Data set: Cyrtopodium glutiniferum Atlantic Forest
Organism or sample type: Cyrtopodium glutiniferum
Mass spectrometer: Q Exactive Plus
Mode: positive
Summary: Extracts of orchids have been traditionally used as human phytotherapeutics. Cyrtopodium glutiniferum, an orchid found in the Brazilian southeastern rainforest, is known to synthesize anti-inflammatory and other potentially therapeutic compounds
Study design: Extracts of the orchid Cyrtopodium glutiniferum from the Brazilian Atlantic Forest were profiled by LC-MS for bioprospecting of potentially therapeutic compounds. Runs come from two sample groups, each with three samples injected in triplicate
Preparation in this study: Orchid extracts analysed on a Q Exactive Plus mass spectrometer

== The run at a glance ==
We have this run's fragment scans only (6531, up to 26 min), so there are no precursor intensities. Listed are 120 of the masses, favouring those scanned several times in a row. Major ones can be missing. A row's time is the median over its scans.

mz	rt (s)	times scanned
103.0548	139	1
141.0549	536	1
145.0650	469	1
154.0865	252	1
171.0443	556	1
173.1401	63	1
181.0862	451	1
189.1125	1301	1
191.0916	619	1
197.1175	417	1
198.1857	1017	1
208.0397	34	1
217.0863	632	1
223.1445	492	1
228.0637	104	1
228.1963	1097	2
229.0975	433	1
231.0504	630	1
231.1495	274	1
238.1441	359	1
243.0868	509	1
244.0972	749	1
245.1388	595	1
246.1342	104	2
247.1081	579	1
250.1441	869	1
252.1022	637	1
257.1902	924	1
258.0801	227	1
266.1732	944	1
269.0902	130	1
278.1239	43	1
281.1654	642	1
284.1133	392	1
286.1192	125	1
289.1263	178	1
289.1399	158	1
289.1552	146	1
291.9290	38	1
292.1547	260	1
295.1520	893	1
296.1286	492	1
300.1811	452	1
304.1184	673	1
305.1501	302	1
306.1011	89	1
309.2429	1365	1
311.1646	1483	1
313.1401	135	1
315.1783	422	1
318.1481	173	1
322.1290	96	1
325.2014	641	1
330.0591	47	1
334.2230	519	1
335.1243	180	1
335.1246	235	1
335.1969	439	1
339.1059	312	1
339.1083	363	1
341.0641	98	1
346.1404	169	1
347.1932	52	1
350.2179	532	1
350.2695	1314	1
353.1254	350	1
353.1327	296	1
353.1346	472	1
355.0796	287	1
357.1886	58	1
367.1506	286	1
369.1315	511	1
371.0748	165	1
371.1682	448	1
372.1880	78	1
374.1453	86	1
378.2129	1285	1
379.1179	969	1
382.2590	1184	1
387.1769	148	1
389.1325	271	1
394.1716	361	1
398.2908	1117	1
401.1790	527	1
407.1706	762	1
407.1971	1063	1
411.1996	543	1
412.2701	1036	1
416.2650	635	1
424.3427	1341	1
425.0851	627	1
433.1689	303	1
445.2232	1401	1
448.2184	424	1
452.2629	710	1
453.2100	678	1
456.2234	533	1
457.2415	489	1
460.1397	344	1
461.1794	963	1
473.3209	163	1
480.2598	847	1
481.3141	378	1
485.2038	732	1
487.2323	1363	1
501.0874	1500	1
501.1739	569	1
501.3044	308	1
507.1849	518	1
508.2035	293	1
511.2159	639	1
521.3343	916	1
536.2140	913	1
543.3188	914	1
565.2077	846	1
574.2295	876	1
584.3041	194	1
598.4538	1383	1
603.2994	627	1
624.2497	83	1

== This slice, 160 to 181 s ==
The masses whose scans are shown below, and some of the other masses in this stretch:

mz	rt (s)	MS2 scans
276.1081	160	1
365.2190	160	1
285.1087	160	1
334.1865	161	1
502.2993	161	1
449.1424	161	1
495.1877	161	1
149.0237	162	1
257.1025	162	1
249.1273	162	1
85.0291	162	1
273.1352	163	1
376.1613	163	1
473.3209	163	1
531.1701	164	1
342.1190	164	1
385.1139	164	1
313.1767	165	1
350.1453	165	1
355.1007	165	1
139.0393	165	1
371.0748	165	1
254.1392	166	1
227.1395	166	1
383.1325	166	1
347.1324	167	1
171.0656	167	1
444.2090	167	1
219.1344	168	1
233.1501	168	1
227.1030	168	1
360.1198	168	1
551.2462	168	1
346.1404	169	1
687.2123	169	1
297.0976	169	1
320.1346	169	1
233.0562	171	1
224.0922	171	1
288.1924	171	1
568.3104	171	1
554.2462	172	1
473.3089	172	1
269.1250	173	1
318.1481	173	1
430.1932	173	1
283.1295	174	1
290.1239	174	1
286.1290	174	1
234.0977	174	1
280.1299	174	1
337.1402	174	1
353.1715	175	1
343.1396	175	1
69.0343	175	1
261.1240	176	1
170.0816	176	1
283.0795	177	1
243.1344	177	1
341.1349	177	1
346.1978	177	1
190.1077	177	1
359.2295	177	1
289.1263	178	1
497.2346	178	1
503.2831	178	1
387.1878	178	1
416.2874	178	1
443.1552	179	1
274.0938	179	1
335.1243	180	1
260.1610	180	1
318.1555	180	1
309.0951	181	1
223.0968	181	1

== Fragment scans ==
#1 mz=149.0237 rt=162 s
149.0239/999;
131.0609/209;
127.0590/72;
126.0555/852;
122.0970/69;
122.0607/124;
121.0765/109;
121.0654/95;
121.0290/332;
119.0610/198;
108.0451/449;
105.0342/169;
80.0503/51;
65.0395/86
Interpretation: Best ion formula, uncertain: C8H5O3+. Possibly formed in the source.

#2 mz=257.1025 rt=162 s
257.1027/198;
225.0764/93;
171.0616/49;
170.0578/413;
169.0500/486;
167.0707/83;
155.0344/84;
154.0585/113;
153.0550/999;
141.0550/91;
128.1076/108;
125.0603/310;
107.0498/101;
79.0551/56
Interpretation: Likely formula C12H16O6 ([M+H]+, ion C12H17O6+).

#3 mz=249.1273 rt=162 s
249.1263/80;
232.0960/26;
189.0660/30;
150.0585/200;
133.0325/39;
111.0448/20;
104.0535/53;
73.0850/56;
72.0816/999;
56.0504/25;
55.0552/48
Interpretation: Likely CSCCC(NC(=O)C(N)C(C)C)C(=O)O or a close isomer (C10H20N2O3S, [M+H]+). Class: Carboxylic acids and derivatives.

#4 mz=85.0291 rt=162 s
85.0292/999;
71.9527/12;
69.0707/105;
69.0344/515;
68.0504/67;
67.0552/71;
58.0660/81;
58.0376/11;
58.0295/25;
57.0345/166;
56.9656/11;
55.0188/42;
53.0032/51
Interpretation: Best ion formula, uncertain: C4H5O2+.

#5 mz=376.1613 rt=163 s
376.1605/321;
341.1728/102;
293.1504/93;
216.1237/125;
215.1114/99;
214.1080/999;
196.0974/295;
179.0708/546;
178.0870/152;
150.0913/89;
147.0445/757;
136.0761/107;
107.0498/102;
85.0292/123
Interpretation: Likely formula C16H25NO9 ([M+H]+, ion C16H26NO9+).

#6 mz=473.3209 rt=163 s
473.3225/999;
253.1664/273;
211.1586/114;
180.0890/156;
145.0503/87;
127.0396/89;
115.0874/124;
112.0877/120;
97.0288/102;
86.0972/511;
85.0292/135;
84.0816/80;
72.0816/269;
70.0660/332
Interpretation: By mass alone: 115.0874 C5H11N2O+, 112.0877 C5H10N3+, 86.0972 C5H12N+, 85.0292 C4H5O2+, 72.0816 C4H10N+. Often a marker: 86.0972 (leucine or isoleucine immonium); isomers are possible.

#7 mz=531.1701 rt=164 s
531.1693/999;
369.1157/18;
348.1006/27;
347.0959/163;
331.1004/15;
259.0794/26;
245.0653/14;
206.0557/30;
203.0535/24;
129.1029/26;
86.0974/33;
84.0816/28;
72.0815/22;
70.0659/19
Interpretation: By mass alone: 129.1029 C6H13N2O+, 84.0816 C5H10N+, 72.0815 C4H10N+, 70.0659 C4H8N+. Often a marker: 84.0816 (lysine or pipecolate immonium); isomers are possible.

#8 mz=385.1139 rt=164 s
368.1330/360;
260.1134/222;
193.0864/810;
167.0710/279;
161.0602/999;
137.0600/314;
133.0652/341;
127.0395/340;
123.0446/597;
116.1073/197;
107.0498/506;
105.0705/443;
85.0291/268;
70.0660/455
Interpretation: Candidate ion formulas, none certain: C14H23N2NaO7P+ 0.12. By mass alone: 133.0652 C9H9O+, 127.0395 C6H7O3+, 123.0446 C7H7O2+, 107.0498 C7H7O+, 105.0705 C8H9+.

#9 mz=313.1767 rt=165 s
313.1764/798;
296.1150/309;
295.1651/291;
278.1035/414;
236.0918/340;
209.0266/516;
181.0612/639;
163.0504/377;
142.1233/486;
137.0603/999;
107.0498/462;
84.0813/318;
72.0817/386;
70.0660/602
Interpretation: Best ion formula, uncertain: C15H25N2O5+. Another ion of the same compound would help confirm this.

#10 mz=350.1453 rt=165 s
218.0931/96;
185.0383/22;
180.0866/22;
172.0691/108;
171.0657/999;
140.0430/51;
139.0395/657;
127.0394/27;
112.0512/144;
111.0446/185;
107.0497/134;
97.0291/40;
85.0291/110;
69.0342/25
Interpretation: Likely formula C14H20O9 ([M+NH4]+, ion C14H24NO9+).
Ranked candidates for C14H20O9 [M+NH4]+:
  Koaburaside, COc1cc(OC2OC(CO)C(O)C(O)C2O)cc(OC)c1O: 23%
  Leonuriside A, COc1cc(O)cc(OC)c1OC1OC(CO)C(O)C(O)C1O: 10%
  COc1ccc(O)c(OC2OC(CO)C(O)C(O)C2O)c1OC: 5%
  none of these: 62%

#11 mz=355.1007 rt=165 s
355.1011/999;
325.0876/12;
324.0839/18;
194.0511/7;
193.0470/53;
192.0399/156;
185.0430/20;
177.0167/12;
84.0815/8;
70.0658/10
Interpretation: Comes out with scan 10, and together they fit one molecule, C14H20O9, as [M+NH4]+ there and [M+Na]+ here. Tentatively Leonuriside A, COc1cc(O)cc(OC)c1OC1OC(CO)C(O)C(O)C1O or a related isomer (C14H20O9, [M+Na]+). Class: Organooxygen compounds.
Ranked candidates for C14H20O9 [M+Na]+:
  Leonuriside A, COc1cc(O)cc(OC)c1OC1OC(CO)C(O)C(O)C1O: 32%
  Koaburaside, COc1cc(OC2OC(CO)C(O)C(O)C2O)cc(OC)c1O: 16%
  none of these: 52%

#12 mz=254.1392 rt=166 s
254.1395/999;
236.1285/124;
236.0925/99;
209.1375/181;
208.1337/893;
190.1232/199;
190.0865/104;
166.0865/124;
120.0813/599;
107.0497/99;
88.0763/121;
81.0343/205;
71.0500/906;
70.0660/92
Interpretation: Likely formula C13H19NO4 ([M+H]+, ion C13H20NO4+).

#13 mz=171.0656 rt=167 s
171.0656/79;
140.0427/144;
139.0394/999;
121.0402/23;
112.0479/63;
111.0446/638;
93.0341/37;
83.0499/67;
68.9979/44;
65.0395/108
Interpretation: Assigned ions: 139.0394 C7H7O3+, 111.0446 C6H7O2+, 93.0341 C6H5O+, 83.0499 C5H7O+, 65.0395 C5H5+. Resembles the [M+H]+ spectrum of 2,6-Dimethoxy-4-methylphenol (COc1cc(C)cc(OC)c1O, m/z 169.0859); the precursor differs by +O -CH2. Formula C8H10O4, [M+H]+. The formula is firmer than the structure.

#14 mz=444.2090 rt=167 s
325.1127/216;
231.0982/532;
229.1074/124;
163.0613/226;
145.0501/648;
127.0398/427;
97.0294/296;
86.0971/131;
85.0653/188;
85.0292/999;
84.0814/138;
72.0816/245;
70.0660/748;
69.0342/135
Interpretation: The ion is C17H34NO12+.

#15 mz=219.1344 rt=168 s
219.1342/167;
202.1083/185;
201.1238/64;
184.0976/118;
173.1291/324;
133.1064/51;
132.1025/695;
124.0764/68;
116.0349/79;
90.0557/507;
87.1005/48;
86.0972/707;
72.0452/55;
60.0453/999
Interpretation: Assigned product ions: 132.1025 C6H14NO2+, 90.0557 C3H8NO2+, 86.0972 C5H12N+, 60.0453 C2H6NO+. C9H18N2O4, seen as [M+H]+. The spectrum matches Serylleucine, CC(C)CC(NC(=O)C(N)CO)C(=O)O (MSI level 2). Regioisomers cannot be ruled out by MS2.

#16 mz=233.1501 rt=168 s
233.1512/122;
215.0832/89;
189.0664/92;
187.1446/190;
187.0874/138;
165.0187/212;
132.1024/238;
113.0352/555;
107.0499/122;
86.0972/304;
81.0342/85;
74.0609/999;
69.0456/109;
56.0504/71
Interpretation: Likely formula C10H20N2O4 ([M+H]+, ion C10H21N2O4+). Class: Carboxylic acids and derivatives.

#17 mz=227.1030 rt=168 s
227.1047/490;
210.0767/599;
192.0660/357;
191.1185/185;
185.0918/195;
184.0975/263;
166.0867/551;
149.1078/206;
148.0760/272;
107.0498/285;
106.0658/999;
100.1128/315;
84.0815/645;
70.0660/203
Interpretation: Likely formula C10H14N2O4 ([M+H]+, ion C10H15N2O4+).
Ranked candidates for C10H14N2O4 [M+H]+:
  Porphobilinogen, NCc1[nH]cc(CCC(=O)O)c1CC(=O)O: 9%
  5-amino-2-(furan-2-ylmethylamino)-5-oxopentanoic acid, NC(=O)CCC(NCc1ccco1)C(=O)O: 4%
  none of these: 87%

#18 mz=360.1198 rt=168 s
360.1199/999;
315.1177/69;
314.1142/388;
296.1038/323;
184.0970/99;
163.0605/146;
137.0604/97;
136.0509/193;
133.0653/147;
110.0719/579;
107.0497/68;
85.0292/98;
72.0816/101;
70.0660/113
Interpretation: Assigned ions: 314.1142 C16H16N3O4+, 296.1038 C16H14N3O3+, 136.0509 C6H6N3O+, 110.0719 C5H8N3+. Likely formula C17H17N3O6 ([M+H]+, ion C17H18N3O6+).

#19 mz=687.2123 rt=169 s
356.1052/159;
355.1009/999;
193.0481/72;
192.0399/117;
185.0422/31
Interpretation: Comes out with scan 11, and together they fit one molecule, C14H20O9, as [M+Na]+ there and [2M+Na]+ here. So this ion is probably C28H40NaO18+.

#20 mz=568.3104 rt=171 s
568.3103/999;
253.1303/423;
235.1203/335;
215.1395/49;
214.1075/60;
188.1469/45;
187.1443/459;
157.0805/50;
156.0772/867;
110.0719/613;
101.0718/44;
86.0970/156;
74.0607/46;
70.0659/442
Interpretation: By mass alone: 156.0772 C6H10N3O2+, 110.0719 C5H8N3+, 86.0970 C5H12N+, 74.0607 C3H8NO+, 70.0659 C4H8N+. Often a marker: 110.0719 (histidine immonium), 86.0970 (leucine or isoleucine immonium), 70.0659 (proline immonium); isomers are possible.

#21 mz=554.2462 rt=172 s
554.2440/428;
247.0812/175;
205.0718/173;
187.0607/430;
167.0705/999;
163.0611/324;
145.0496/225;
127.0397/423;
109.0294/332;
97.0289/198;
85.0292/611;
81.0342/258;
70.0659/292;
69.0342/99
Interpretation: Peaks explained: 187.0607 C8H11O5+, 167.0705 C9H11O3+, 163.0611 C6H11O5+, 127.0397 C6H7O3+, 109.0294 C6H5O2+, 85.0292 C4H5O2+. The ion is C23H40NO14+.

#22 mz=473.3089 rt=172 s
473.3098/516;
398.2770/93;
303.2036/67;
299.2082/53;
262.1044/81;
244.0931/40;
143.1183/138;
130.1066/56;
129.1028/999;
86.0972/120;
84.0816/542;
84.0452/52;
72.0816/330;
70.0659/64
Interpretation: Likely formula C21H40N6O6 ([M+H]+, ion C21H41N6O6+). Class: Polypeptides.

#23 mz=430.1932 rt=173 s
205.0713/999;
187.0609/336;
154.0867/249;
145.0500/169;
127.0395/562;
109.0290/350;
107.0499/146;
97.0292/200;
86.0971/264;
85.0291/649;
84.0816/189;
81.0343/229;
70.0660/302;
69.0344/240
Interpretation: The ion is C16H32NO12+. Class: Organooxygen compounds.

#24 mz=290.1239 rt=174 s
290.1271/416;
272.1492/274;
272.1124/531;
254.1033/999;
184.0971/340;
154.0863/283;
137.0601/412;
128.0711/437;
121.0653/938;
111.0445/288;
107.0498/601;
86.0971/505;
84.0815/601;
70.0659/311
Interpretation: Likely formula C12H19NO7 ([M+H]+, ion C12H20NO7+).

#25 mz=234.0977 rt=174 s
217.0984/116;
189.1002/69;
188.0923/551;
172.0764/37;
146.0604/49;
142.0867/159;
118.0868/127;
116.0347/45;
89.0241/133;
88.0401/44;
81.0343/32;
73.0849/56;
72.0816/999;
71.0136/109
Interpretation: Fragment formulas: 188.0923 C8H14NO4+, 72.0816 C4H10N+. Likely formula C9H15NO6 ([M+H]+, ion C9H16NO6+). Class: Carboxylic acids and derivatives.
Ranked candidates for C9H15NO6 [M+H]+:
  CC(C)C(NC(=O)CC(O)C(=O)O)C(=O)O: 45%
  CC(C)C(NC(=O)C(O)CC(=O)O)C(=O)O: 26%
  none of these: 29%

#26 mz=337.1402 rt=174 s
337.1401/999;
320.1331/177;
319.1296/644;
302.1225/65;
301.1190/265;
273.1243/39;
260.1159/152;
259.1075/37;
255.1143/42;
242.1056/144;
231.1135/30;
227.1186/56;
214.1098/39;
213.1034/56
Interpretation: Fragment formulas: 319.1296 C16H19N2O5+, 301.1190 C16H17N2O4+, 273.1243 C15H17N2O3+, 255.1143 C15H15N2O2+, 227.1186 C14H15N2O+, 213.1034 C13H13N2O+. Likely formula C16H20N2O6 ([M+H]+, ion C16H21N2O6+).

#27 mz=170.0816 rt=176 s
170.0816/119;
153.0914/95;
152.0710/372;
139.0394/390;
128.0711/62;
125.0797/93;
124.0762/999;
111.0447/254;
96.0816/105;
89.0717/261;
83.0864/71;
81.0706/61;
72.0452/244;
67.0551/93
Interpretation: Assigned ions: 152.0710 C8H10NO2+, 139.0394 C7H7O3+, 124.0762 C7H10NO+, 111.0447 C6H7O2+, 96.0816 C6H10N+, 72.0452 C3H6NO+. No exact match. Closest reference: Penicillic acid, C=C(C)C(=O)C(=CC(=O)O)OC ([M+H]+ 171.0652), shifted by -0.9840 (+HN -O). So [M+H]+ of C8H11NO3. The scaffold is a hypothesis.

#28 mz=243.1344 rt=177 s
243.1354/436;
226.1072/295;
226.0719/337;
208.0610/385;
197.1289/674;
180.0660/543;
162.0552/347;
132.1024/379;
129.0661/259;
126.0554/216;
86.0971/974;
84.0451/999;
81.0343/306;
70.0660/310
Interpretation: Likely formula C11H18N2O4 ([M+H]+, ion C11H19N2O4+).

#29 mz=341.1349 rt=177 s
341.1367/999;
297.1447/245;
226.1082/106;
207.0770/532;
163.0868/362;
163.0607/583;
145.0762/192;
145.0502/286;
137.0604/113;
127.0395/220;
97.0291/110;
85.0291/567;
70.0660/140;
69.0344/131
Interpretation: The ion is C15H21N2O7+.

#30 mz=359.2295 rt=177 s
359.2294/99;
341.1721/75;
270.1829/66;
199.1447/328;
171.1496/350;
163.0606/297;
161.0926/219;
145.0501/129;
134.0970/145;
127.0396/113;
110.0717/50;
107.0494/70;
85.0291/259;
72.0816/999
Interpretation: Tentatively CC(NC(=O)C(C)NC(=O)C(NC(=O)C(N)C(C)C)C(C)C)C(=O)O or a related isomer (C16H30N4O5, [M+H]+). Class: Polypeptides.

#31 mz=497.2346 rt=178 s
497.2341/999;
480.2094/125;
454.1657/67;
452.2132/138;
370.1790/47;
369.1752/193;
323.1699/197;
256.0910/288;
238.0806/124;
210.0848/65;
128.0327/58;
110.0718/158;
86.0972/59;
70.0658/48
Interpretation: Likely formula C19H34N6O8 ([M+Na]+, ion C19H34N6NaO8+). Another ion of the same compound would help confirm this.

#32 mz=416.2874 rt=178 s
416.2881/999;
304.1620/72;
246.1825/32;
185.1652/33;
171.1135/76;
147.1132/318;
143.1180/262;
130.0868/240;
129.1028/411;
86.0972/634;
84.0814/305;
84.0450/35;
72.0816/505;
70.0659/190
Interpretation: Likely formula C19H37N5O5 ([M+H]+, ion C19H38N5O5+).

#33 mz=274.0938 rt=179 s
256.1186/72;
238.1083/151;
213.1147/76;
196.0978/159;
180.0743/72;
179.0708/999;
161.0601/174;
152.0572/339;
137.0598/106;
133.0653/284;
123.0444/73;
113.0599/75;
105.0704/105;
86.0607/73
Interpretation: Best formula C12H11N5O3 as [M+H]+; not identified further.

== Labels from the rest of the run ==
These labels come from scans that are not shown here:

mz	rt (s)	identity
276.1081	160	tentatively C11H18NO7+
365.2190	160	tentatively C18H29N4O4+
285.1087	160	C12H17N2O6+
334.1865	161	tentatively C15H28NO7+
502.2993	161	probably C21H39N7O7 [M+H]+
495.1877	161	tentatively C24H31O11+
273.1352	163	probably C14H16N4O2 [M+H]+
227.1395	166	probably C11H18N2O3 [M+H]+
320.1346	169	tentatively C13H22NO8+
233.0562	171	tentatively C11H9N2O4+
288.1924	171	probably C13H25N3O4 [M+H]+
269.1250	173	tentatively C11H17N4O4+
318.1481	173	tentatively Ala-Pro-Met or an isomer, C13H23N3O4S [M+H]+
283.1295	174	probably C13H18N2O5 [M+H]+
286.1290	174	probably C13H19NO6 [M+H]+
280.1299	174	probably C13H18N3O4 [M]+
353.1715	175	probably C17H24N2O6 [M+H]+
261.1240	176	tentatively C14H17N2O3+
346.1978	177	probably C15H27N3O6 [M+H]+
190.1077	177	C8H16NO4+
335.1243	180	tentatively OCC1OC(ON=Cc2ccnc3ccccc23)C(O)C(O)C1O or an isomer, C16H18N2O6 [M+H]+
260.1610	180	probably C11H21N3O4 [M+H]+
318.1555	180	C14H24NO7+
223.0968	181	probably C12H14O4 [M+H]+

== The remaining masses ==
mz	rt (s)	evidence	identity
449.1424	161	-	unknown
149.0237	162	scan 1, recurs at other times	tentatively C8H5O3+ (perhaps background, or a peak's tail)
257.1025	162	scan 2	probably C12H16O6 [M+H]+
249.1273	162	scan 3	likely CSCCC(NC(=O)C(N)C(C)C)C(=O)O or an isomer, C10H20N2O3S [M+H]+
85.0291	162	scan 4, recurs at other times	tentatively C4H5O2+ (perhaps background, or a peak's tail)
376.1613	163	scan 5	probably C16H25NO9 [M+H]+
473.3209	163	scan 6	unknown
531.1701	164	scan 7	unknown
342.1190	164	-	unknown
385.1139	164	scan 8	unknown
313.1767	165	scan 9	tentatively C15H25N2O5+
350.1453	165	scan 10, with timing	probably [M+NH4]+ of the molecule that gives 355.1007 (tentatively Leonuriside A or an isomer)
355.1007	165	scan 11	tentatively Leonuriside A or an isomer, C14H20O9 [M+Na]+
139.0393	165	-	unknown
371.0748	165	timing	probably [M+K]+ of the molecule that gives 355.1007 (tentatively Leonuriside A or an isomer)
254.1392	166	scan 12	probably C13H19NO4 [M+H]+
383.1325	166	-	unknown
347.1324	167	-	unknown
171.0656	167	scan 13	probably C8H10O4 [M+H]+
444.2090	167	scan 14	C17H34NO12+
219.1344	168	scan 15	putatively Serylleucine or an isomer, C9H18N2O4 [M+H]+
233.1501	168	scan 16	probably C10H20N2O4 [M+H]+
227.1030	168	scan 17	probably C10H14N2O4 [M+H]+
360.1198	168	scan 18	probably C17H17N3O6 [M+H]+
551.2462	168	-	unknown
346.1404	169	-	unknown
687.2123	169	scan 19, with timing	probably [2M+Na]+ of the molecule that gives 355.1007 (tentatively Leonuriside A or an isomer)
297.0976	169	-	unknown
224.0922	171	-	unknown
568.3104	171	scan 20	unknown
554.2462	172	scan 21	C23H40NO14+
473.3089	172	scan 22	probably C21H40N6O6 [M+H]+
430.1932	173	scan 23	C16H32NO12+
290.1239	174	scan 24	probably C12H19NO7 [M+H]+
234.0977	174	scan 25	probably C9H15NO6 [M+H]+
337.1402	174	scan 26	probably C16H20N2O6 [M+H]+
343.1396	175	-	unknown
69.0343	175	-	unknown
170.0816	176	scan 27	probably C8H11NO3 [M+H]+
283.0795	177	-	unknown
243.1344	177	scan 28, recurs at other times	probably C11H18N2O4 [M+H]+ (perhaps background, or a peak's tail)
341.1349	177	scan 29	C15H21N2O7+
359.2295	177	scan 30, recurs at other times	tentatively CC(NC(=O)C(C)NC(=O)C(NC(=O)C(N)C(C)C)C(C)C)C(=O)O or an isomer, C16H30N4O5 [M+H]+ (perhaps background, or a peak's tail)
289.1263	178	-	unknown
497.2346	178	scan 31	probably C19H34N6O8 [M+Na]+
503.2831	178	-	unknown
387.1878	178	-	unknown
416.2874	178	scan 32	probably C19H37N5O5 [M+H]+
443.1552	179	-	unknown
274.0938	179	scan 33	probably C12H11N5O3 [M+H]+
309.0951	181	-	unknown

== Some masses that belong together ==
- At 165 s, 4 masses probably come from one molecule, tentatively Leonuriside A or an isomer (C14H20O9): 355.1007 [M+Na]+, 350.1453 [M+NH4]+, 371.0748 [M+K]+ and 687.2123 [2M+Na]+.